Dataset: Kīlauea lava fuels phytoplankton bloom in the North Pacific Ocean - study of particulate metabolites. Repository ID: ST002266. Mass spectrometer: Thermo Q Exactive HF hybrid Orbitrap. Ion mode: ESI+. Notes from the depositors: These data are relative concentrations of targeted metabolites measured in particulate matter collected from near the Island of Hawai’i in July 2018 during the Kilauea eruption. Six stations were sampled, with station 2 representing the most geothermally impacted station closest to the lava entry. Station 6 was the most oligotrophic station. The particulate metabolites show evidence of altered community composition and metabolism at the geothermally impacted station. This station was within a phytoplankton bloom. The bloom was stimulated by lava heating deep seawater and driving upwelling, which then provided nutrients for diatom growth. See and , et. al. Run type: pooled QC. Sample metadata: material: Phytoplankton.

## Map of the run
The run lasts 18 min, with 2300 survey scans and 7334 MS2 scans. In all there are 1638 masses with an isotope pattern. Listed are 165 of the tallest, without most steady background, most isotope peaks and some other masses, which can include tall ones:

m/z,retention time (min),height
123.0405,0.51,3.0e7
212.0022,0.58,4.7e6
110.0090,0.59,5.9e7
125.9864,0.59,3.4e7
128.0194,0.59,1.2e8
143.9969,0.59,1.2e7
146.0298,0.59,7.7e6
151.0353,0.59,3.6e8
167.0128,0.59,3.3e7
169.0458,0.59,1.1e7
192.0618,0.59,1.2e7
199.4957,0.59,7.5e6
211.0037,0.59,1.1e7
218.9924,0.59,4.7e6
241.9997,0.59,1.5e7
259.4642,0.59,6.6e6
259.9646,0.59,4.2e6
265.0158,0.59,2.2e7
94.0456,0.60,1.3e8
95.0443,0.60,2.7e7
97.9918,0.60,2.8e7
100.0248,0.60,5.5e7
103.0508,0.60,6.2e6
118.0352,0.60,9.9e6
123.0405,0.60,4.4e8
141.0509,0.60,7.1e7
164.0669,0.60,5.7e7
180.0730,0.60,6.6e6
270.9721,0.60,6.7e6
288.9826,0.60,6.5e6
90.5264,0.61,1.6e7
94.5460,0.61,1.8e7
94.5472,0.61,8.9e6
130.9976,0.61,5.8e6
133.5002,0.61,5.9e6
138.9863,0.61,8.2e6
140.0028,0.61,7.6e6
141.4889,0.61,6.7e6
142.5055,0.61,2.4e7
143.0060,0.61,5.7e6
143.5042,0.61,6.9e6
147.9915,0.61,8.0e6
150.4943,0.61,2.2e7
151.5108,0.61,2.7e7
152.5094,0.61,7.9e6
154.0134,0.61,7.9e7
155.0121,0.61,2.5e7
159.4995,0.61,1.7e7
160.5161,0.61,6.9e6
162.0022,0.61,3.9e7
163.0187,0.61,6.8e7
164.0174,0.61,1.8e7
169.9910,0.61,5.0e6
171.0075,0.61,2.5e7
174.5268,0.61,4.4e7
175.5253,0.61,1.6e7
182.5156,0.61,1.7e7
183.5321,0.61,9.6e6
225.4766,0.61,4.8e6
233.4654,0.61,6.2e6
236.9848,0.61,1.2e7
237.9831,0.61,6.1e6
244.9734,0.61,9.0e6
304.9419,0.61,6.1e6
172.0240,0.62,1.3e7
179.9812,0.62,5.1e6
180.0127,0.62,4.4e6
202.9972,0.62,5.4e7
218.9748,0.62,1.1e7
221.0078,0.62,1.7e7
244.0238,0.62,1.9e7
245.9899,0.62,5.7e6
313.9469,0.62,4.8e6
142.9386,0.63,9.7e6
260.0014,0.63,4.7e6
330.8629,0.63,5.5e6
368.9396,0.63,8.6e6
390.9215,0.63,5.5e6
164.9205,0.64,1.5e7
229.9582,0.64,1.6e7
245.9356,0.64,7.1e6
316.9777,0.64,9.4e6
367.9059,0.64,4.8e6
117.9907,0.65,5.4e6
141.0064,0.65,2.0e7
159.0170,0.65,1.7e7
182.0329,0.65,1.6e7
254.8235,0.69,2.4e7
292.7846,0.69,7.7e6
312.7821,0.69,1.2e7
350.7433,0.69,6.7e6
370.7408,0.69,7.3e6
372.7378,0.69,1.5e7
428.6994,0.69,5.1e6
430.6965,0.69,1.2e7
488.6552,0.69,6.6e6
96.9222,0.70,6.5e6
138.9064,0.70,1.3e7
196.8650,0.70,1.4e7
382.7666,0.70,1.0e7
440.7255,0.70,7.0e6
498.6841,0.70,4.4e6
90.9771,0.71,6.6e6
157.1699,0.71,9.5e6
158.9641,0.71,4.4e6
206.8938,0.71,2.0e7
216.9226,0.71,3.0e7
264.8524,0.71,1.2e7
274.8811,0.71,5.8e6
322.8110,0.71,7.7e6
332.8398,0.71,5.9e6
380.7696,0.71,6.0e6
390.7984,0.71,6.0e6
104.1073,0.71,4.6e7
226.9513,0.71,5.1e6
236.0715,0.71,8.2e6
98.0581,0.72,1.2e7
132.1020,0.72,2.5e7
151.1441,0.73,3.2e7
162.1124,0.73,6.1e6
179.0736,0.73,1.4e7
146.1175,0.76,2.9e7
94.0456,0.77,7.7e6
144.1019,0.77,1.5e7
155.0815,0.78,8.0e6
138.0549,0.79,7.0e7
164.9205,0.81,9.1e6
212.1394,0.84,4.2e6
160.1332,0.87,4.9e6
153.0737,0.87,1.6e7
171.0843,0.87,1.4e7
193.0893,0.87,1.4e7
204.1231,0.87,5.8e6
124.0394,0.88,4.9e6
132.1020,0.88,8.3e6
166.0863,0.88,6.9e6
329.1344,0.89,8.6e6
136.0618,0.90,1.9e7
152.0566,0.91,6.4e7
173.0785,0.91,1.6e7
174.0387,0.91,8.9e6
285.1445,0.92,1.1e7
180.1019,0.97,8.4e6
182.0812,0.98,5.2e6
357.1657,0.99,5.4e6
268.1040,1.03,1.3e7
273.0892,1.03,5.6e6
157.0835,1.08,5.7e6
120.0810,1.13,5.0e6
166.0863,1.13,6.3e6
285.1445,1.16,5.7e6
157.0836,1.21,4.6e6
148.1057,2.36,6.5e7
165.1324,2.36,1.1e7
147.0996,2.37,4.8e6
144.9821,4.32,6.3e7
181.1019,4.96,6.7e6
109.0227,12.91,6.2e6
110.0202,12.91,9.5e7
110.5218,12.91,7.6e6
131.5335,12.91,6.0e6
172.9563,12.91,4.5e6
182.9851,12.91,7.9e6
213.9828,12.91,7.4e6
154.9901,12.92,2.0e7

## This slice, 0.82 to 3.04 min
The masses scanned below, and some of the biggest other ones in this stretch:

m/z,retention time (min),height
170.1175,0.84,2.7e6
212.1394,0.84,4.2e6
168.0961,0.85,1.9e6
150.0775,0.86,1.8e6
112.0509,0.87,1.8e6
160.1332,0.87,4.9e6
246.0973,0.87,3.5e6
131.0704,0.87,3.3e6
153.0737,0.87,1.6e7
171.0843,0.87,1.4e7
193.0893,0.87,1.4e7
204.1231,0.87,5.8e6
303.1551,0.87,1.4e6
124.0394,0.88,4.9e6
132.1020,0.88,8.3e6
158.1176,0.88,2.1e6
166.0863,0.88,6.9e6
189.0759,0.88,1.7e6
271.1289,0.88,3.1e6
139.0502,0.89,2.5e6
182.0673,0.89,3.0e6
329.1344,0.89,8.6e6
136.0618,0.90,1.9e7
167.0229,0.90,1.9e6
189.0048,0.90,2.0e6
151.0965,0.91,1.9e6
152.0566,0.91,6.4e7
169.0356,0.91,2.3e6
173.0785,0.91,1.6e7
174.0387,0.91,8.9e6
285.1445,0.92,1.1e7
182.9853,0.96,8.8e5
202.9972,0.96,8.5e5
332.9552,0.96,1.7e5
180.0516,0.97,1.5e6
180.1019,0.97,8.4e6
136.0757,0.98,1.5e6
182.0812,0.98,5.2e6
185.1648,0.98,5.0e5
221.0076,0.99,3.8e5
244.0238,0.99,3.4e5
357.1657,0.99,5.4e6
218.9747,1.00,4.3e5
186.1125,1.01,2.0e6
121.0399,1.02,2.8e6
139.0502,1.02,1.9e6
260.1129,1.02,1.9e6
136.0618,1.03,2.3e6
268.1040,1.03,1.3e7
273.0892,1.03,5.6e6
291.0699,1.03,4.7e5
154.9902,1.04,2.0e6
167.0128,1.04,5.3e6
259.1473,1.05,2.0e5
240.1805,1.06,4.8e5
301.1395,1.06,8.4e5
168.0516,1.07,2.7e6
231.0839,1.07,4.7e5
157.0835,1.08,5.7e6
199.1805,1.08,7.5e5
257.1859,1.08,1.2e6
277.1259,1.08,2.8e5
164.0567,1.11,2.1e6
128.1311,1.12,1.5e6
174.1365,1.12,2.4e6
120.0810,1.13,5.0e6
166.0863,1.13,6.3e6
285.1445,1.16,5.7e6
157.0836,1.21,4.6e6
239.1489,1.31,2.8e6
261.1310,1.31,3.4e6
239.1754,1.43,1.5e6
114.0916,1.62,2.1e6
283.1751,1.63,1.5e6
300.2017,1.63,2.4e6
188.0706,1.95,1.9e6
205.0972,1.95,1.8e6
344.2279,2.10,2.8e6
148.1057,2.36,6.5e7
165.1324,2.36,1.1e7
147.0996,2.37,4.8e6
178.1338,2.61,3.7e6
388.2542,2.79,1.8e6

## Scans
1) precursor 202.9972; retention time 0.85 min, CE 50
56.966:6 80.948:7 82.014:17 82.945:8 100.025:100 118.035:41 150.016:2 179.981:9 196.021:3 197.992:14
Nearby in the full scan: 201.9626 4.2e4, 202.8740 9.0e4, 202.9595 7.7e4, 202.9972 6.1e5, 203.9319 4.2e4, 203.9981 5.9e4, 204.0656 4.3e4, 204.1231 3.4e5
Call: Probably not a sample metabolite as such: magnesium adduct ion, MgC4H7N2O4S+.

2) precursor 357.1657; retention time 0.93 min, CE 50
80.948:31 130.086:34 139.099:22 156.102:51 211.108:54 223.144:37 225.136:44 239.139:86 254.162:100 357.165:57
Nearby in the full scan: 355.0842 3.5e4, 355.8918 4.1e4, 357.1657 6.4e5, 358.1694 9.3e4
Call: Tentative composition C16H25N2O7+.
Fragment ions:
- 357.165 = C16H25N2O7+ precursor
- 239.139 = C12H19N2O3+ (loss of C4H6O4)
- 211.108 = C10H15N2O3+ (loss of C6H10O4)
- 156.102 = C8H14NO2+
- 130.086 = C6H12NO2+

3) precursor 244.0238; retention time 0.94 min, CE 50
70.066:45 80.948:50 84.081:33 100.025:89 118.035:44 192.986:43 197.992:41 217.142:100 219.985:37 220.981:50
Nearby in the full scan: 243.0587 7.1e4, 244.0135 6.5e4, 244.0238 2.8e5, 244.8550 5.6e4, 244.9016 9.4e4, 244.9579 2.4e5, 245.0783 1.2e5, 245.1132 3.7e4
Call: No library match. No formula scored well.

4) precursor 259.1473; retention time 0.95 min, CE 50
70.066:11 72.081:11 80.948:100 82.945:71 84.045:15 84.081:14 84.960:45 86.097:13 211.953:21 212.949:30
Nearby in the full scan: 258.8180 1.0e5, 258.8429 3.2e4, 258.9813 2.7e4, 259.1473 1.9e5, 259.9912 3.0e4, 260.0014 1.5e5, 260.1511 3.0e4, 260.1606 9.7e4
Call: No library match. No formula scored well.

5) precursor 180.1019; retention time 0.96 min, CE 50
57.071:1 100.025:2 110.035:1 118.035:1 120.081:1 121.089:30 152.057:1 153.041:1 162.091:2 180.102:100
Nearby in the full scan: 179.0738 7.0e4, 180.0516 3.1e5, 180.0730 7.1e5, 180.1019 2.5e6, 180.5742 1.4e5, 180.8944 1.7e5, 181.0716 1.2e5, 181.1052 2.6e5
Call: C10H14NO2+; most likely C10H13NO2 as [M+H]+. No structure assigned.
Fragment ions:
- 180.102 = C10H14NO2+ precursor
- 162.091 = C10H12NO+ (loss of H2O)
- 121.089 = C8H11N+•

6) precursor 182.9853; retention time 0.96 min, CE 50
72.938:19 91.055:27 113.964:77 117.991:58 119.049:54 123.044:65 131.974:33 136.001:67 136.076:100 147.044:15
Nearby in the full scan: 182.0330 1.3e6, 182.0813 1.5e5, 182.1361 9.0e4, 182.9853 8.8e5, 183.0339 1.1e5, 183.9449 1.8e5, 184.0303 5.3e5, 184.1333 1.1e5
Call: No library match. No formula scored well.

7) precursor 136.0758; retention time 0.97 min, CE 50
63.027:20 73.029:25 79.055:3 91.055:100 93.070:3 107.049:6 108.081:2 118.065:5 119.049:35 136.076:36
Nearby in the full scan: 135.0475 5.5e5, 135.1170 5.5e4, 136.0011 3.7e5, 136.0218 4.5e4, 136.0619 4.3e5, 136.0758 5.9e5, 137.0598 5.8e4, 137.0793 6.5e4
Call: The ion is C8H10NO+. May be an in-source fragment.
Fragment ions:
- 136.076 = C8H10NO+ precursor
- 119.049 = C8H7O+ (loss of NH3)
- 118.065 = C8H8N+ (loss of H2O)
- 107.049 = C7H7O+ (loss of CH3N)
- 91.055 = C7H7+ (loss of CH3NO)

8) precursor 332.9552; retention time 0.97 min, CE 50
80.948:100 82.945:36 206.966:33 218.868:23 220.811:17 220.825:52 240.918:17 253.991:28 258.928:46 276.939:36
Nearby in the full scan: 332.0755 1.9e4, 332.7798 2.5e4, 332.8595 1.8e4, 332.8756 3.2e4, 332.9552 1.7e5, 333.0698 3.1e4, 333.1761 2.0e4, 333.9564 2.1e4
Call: Likely inorganic or metal-containing ion.

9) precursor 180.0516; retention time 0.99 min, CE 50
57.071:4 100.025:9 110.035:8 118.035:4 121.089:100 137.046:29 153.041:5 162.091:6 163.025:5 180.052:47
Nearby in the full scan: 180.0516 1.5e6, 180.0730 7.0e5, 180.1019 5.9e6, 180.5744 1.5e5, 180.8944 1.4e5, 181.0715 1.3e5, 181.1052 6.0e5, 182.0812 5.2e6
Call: C6H6N5O2+; most likely C6H5N5O2 as [M+H]+. No structure assigned. The spectrum may be mixed.

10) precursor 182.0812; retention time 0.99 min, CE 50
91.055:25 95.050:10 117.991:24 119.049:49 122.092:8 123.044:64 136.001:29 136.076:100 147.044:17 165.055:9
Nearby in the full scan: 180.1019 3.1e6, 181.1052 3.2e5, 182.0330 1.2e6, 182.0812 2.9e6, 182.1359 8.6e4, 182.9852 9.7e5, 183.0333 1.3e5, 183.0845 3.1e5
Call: [M+H]+, C9H11NO3, NC(Cc1ccc(O)cc1)C(=O)O, Tyrosine [level 2].
Fragment ions:
- 147.044 = C9H7O2+ (loss of H2O + NH3)
- 136.076 = C8H10NO+ (loss of CH2O2)
- 123.044 = C7H7O2+ (loss of C2H5NO)
- 119.049 = C8H7O+ (loss of CH5NO2)
- 95.050 = C6H7O+ (loss of C3H5NO2)
- 91.055 = C7H7+ (loss of C2H5NO3)

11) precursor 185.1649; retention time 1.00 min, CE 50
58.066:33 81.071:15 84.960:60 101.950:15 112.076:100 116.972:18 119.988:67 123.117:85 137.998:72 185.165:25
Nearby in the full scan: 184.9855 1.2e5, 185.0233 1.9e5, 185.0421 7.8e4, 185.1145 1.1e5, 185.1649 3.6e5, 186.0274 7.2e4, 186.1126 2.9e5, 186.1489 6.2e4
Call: C10H21N2O+; most likely C10H17NO as [M+NH4]+. No structure assigned. The spectrum may be mixed.

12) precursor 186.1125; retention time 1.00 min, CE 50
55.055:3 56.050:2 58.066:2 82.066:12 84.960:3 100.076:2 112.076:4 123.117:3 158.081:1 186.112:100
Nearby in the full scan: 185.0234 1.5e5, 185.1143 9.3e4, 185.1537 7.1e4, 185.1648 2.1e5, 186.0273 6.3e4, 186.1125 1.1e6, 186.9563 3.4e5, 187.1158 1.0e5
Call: C9H16NO3+; most likely C9H15NO3 as [M+H]+. No structure assigned.
Ranked candidates for C9H15NO3 [M+H]+:
- prima-1, O=C1C2CCN(CC2)C1(CO)CO, p=0.06
- 2,6-dioxa-11-azatricyclo[5.3.1.04,11]undecan-4-ylmethanol, OCC12COC3CCCC(OC1)N32, p=0.04
- not listed, p=0.90
Fragment ions:
- 186.112 = C9H16NO3+ precursor
- 158.081 = C7H12NO3+ (loss of C2H4)
- 112.076 = C6H10NO+ (loss of C3H6O2)
- 100.076 = C5H10NO+ (loss of C4H6O2)
- 82.066 = C5H8N+ (loss of C4H8O3)
- 58.066 = C3H8N+ (loss of C6H8O3)
- 56.050 = C3H6N+ (loss of C6H10O3)
- 55.055 = C4H7+ (loss of C5H9NO3)

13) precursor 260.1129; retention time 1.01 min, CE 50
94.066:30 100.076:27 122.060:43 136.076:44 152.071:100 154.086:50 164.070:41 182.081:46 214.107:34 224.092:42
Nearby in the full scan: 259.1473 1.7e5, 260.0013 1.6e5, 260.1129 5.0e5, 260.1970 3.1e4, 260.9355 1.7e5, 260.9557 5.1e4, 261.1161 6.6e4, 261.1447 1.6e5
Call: C11H18NO6+; most likely C11H17NO6 as [M+H]+. No structure assigned. Likely class: Carboxylic acids and derivatives.
Fragment ions:
- 224.092 = C11H14NO4+ (loss of 2 H2O)
- 214.107 = C10H16NO4+ (loss of CH2O2)
- 182.081 = C9H12NO3+ (loss of C2H6O3)
- 164.070 = C9H10NO2+
- 154.086 = C8H12NO2+ (loss of C3H6O4)
- 152.071 = C8H10NO2+ (loss of C3H8O4)
- 136.076 = C8H10NO+ (loss of C3H8O5)
- 122.060 = C7H8NO+ (loss of C4H10O5)
- 100.076 = C5H10NO+ (loss of C6H8O5)
- 94.066 = C6H8N+ (loss of C5H10O6)

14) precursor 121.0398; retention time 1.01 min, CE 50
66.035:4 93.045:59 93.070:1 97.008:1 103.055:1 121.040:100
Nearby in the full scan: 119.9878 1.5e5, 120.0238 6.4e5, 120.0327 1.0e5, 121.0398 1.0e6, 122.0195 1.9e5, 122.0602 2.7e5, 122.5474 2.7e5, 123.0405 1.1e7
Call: C6H5N2O+; most likely C6H4N2O as [M+H]+. No structure assigned.
Fragment ions:
- 121.040 = C6H5N2O+ precursor
- 93.045 = C5H5N2+ (loss of CO)
- 66.035 = C4H4N+ (loss of C2HNO)

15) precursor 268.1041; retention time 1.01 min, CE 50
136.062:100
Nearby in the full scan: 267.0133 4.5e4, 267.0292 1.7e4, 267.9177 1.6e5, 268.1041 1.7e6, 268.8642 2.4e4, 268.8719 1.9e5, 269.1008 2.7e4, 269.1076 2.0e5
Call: The ion is C10H14N5O4+. A better scan would help confirm this.
Ranked candidates for C10H13N5O4 [M+H]+:
- 2-(hydroxymethyl)-5-(2-imino-1H-purin-9-yl)oxolane-3,4-diol, N=c1nc2c(c[nH]1)ncn2C1OC(CO)C(O)C1O, p=0.22
- Adenosine, Nc1ncnc2c1ncn2C1OC(CO)C(O)C1O, p=0.07
- 2-(6-aminopurin-9-yl)-5-methoxyoxolane-3,4-diol, COC1OC(n2cnc3c(N)ncnc32)C(O)C1O, p=0.07
- not listed, p=0.64
Fragment ions:
- 136.062 = C5H6N5+ (loss of C5H8O4)

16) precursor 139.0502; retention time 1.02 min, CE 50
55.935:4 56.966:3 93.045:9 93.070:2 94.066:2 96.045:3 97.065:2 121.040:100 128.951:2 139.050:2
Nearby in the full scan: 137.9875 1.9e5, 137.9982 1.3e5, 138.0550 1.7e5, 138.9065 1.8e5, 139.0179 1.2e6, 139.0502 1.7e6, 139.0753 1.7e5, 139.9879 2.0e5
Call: C6H7N2O2+; most likely C6H6N2O2 as [M+H]+. No structure assigned.
Ranked candidates for C6H6N2O2 [M+H]+:
- Urocanic acid, O=C(O)C=Cc1cnc[nH]1, p=0.49
- 2-aminonicotinic acid, Nc1ncccc1C(=O)O, p=0.08
- not listed, p=0.43
Fragment ions:
- 139.050 = C6H7N2O2+ precursor
- 121.040 = C6H5N2O+ (loss of H2O)
- 93.045 = C5H5N2+ (loss of CH2O2)

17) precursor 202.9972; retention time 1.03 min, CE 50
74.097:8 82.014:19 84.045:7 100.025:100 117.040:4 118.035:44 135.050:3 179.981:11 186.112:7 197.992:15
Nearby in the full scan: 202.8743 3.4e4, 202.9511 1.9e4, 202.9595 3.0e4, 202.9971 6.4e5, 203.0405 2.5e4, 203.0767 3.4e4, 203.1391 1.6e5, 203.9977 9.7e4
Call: Probably not a sample metabolite as such: magnesium adduct ion, MgC4H7N2O4S+.

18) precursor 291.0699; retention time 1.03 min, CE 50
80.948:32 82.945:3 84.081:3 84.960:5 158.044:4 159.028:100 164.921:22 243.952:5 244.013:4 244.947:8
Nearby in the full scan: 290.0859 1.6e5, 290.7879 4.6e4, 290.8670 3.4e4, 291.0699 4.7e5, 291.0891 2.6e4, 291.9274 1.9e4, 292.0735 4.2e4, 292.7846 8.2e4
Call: [M+Na]+ of C10H12N4O5; best candidate, uncertain: Inosine, O=c1nc[nH]c2c1ncn2C1OC(CO)C(O)C1O.
Ranked candidates for C10H12N4O5 [M+Na]+:
- Inosine, O=c1nc[nH]c2c1ncn2C1OC(CO)C(O)C1O, p=0.65
- Allopurinol riboside, OCC1OC(n2ncc3c(O)ncnc32)C(O)C1O, p=0.06
- not listed, p=0.29
Fragment ions:
- 159.028 = C5H4N4NaO+ (loss of C5H8O4)

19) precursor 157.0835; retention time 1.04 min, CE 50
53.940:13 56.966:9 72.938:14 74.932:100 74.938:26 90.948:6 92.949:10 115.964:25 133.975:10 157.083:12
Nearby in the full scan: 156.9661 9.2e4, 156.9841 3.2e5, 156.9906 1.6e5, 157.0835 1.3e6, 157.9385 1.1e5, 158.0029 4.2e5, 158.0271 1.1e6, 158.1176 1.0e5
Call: Tentative composition C6H14NaO3+. Another ion of the same compound would help confirm this. Much of the strong signal is not assigned to this ion.

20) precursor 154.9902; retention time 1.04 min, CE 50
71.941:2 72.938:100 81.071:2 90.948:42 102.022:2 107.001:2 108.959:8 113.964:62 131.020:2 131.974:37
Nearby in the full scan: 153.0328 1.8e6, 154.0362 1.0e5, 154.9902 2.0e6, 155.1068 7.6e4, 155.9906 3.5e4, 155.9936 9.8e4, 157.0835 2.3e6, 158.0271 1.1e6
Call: Likely inorganic or metal-containing ion.

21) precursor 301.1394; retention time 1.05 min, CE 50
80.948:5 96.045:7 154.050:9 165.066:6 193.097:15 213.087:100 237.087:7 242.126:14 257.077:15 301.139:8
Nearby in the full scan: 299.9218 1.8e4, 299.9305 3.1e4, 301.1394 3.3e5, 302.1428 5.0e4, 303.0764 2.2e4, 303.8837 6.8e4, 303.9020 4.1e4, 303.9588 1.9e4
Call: C13H21N2O6+; most likely C13H20N2O6 as [M+H]+. No structure assigned.
Fragment ions:
- 301.139 = C13H21N2O6+ precursor
- 242.126 = C11H18N2O4+•
- 213.087 = C9H13N2O4+ (loss of C4H8O2)
- 193.097 = C10H13N2O2+ (loss of C3H8O4)
- 165.066 = C8H9N2O2+ (loss of C5H12O4)
- 154.050 = C7H8NO3+ (loss of C6H13NO3)
- 96.045 = C5H6NO+

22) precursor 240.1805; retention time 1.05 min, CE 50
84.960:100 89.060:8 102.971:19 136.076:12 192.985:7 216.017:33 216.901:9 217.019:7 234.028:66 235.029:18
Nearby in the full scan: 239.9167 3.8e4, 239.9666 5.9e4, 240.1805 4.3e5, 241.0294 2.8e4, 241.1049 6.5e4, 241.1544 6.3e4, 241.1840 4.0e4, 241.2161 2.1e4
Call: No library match. No formula scored well.

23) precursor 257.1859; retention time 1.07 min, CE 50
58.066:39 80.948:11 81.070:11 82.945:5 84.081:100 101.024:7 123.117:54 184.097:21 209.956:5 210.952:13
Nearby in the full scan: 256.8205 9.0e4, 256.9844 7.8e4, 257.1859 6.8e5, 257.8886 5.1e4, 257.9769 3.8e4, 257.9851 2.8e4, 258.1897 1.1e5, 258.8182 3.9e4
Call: [M+H]+ of C13H24N2O3; best candidate, uncertain: CC1(C)CC(NC(=O)CCC(=O)O)CC(C)(C)N1.
Ranked candidates for C13H24N2O3 [M+H]+:
- CC1(C)CC(NC(=O)CCC(=O)O)CC(C)(C)N1, p=0.69
- not listed, p=0.31
Fragment ions:
- 184.097 = C9H14NO3+ (loss of C4H11N)
- 123.117 = C9H15+ (loss of C4H10N2O3)
- 101.024 = C4H5O3+ (loss of C9H20N2)
- 84.081 = C5H10N+ (loss of C8H15NO3)
- 81.070 = C6H9+ (loss of C7H16N2O3)
- 58.066 = C3H8N+ (loss of C10H17NO3)

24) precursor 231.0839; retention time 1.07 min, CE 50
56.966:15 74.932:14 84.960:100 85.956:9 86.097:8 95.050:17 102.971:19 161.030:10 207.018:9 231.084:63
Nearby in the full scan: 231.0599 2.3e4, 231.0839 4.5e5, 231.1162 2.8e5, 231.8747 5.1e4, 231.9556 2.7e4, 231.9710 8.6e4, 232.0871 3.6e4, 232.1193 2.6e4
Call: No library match. No formula scored well.

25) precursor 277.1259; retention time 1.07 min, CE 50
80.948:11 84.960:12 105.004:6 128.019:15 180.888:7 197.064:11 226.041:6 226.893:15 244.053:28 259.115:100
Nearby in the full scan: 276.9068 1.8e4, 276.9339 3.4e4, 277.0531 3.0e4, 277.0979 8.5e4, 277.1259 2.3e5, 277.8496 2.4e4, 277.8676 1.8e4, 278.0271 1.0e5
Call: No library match. Candidate ion formulas, none certain: C16H21O2S+, score 0.10. Mass differences fit H2O to 259.115.

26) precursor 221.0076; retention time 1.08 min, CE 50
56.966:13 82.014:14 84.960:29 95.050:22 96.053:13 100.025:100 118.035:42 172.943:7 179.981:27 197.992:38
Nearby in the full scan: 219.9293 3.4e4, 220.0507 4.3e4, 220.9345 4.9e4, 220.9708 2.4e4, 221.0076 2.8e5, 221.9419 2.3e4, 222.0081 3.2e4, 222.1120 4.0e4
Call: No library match. No formula scored well.

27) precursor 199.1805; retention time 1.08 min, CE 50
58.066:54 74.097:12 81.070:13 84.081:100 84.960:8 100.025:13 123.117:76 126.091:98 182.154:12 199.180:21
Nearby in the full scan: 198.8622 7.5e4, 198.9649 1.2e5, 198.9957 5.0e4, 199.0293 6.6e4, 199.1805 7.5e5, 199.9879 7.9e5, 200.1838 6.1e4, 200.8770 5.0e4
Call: Likely N-(2,2,6,6-tetramethylpiperidin-4-yl)acetamide, CC(=O)NC1CC(C)(C)NC(C)(C)C1 (C11H22N2O, [M+H]+).
Ranked candidates for C11H22N2O [M+H]+:
- N-(2,2,6,6-tetramethylpiperidin-4-yl)acetamide, CC(=O)NC1CC(C)(C)NC(C)(C)C1, p=0.74
- not listed, p=0.26
Fragment ions:
- 199.180 = C11H23N2O+ precursor
- 182.154 = C11H20NO+ (loss of NH3)
- 126.091 = C7H12NO+ (loss of C4H11N)
- 123.117 = C9H15+ (loss of C2H8N2O)
- 84.081 = C5H10N+ tetrahydropyridinium (piperidine type)
- 81.070 = C6H9+ (loss of C5H14N2O)
- 74.097 = C4H12N+ (loss of C7H11NO)
- 58.066 = C3H8N+ (loss of C8H15NO)

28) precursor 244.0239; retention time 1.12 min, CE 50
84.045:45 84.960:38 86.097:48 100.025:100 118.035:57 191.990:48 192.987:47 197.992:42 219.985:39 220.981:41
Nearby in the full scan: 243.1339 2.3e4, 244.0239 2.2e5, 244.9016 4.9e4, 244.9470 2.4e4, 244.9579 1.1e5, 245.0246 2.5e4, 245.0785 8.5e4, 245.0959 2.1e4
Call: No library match. No formula scored well.

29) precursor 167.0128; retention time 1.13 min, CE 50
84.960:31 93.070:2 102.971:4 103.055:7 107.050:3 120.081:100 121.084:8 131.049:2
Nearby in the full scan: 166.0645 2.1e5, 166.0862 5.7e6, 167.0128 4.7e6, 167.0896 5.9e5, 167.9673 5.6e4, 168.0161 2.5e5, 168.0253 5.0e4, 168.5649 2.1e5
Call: Probably not a sample metabolite as such: calcium adduct ion, CaC5H7N2O2+. A better scan would help confirm this.

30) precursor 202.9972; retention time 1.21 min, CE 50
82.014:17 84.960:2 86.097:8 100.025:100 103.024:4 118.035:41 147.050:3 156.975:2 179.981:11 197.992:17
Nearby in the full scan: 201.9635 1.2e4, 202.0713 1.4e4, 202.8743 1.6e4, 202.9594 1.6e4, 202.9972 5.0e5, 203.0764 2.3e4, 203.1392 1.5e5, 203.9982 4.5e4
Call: Probably not a sample metabolite as such: magnesium adduct ion, MgC4H7N2O4S+.

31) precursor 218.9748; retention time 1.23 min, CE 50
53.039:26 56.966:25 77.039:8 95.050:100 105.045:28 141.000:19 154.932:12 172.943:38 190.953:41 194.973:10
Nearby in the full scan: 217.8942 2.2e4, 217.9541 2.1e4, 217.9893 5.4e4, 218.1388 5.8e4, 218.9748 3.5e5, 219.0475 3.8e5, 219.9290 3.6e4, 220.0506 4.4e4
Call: Likely inorganic or metal-containing ion. A better scan would help confirm this. The spectrum may be mixed.

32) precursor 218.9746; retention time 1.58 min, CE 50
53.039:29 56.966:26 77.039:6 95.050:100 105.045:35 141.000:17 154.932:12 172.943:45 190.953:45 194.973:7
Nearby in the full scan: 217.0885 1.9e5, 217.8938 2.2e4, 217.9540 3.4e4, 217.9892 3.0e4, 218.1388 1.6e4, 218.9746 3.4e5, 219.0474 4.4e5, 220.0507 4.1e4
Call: Likely inorganic or metal-containing ion. A better scan would help confirm this. The spectrum may be mixed.

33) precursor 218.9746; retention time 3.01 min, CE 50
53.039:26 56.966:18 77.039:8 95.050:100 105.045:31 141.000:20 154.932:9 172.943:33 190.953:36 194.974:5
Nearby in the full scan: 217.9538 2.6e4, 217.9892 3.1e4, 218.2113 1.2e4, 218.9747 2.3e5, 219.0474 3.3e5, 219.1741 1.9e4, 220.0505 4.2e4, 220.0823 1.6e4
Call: Likely inorganic or metal-containing ion. A better scan would help confirm this. The spectrum may be mixed.

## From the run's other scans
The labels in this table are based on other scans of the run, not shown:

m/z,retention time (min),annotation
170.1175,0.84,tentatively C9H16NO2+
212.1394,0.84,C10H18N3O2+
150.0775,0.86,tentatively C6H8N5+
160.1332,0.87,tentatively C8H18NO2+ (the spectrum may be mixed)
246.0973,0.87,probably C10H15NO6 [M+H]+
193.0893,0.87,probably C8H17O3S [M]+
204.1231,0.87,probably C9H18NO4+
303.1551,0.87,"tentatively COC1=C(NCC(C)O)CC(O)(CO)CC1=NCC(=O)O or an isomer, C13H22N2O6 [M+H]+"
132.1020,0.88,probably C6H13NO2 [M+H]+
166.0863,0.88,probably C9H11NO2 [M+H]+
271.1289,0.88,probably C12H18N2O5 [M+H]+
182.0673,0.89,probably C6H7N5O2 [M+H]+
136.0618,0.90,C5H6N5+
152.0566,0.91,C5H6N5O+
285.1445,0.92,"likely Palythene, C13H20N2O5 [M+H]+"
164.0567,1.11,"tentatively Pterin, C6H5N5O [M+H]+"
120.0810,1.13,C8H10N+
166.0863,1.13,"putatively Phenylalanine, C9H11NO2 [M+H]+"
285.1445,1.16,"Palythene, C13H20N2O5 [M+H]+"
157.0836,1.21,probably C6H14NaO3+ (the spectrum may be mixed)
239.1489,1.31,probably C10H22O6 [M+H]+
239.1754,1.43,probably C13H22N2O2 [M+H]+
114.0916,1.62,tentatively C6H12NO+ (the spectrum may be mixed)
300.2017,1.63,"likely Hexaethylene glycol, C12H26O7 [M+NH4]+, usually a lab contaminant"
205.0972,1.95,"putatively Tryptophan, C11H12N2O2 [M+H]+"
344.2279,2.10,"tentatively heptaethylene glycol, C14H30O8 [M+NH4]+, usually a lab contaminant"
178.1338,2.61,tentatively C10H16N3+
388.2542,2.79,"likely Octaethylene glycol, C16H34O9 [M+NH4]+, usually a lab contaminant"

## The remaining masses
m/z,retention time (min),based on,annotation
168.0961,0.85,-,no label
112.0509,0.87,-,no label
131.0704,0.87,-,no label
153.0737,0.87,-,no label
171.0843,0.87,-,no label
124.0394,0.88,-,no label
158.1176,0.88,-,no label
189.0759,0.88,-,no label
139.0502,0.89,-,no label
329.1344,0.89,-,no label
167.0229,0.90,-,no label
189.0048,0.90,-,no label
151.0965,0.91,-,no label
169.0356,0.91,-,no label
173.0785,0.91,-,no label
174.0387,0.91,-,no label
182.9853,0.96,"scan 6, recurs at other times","no label (perhaps background, or a peak's tail)"
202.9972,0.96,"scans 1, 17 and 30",probably a magnesium adduct ion
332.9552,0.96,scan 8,probably an inorganic or metal-containing ion
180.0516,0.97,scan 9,probably C6H5N5O2 [M+H]+ (the spectrum may be mixed)
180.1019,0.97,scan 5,probably C10H13NO2 [M+H]+
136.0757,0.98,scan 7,C8H10NO+
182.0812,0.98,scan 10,"putatively Tyrosine, C9H11NO3 [M+H]+"
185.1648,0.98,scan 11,probably C10H17NO [M+NH4]+ (the spectrum may be mixed)
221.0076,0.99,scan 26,no label
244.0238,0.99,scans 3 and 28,no label
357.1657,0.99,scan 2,tentatively C16H25N2O7+
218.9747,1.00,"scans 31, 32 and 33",probably an inorganic or metal-containing ion
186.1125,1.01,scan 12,probably C9H15NO3 [M+H]+
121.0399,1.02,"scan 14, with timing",probably [M+H-H2O]+ of the molecule that gives 139.0502 (C6H6N2O2)
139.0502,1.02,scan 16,probably C6H6N2O2 [M+H]+
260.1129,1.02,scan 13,probably C11H17NO6 [M+H]+
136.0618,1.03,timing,probably an in-source fragment of the molecule that gives 268.1040 (C10H14N5O4+)
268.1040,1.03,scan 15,probably C10H14N5O4+
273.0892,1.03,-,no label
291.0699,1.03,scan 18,"tentatively Inosine, C10H12N4O5 [M+Na]+"
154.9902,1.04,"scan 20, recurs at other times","probably an inorganic or metal-containing ion (perhaps background, or a peak's tail)"
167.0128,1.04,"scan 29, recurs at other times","probably a calcium adduct ion (perhaps background, or a peak's tail)"
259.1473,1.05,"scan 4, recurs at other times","no label (perhaps background, or a peak's tail)"
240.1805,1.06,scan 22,no label
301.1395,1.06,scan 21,probably C13H20N2O6 [M+H]+
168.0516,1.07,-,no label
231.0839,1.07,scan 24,no label
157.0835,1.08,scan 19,tentatively C6H14NaO3+ (the spectrum may be mixed)
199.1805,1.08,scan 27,"likely N-(2,2,6,6-tetramethylpiperidin-4-yl)acetamide, C11H22N2O [M+H]+, usually a lab contaminant"
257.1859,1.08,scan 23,"tentatively CC1(C)CC(NC(=O)CCC(=O)O)CC(C)(C)N1, C13H24N2O3 [M+H]+, usually a lab contaminant"
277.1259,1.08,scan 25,no label
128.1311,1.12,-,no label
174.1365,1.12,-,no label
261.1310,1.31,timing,probably [M+Na]+ of the molecule that gives 239.1489 (C10H22O6)
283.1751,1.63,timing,"probably [M+H]+ of the molecule that gives 300.2017 (likely Hexaethylene glycol), usually a lab contaminant"
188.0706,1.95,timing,probably [M+H-NH3]+ of the molecule that gives 205.0972 (putatively Tryptophan)
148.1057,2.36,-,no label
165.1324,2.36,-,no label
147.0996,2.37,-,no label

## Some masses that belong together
- At 1.02 min, 2 masses probably come from one molecule, C6H6N2O2: 139.0502 [M+H]+ and 121.0399 [M+H-H2O]+.
- At 1.31 min, 2 masses probably come from one molecule, C10H22O6: 239.1489 [M+H]+ and 261.1310 [M+Na]+.
- At 1.63 min, 2 masses probably come from one molecule, likely Hexaethylene glycol (C12H26O7), usually a lab contaminant: 300.2017 [M+NH4]+ and 283.1751 [M+H]+.
- At 1.95 min, 2 masses probably come from one molecule, putatively Tryptophan (C11H12N2O2): 205.0972 [M+H]+ and 188.0706 [M+H-NH3]+.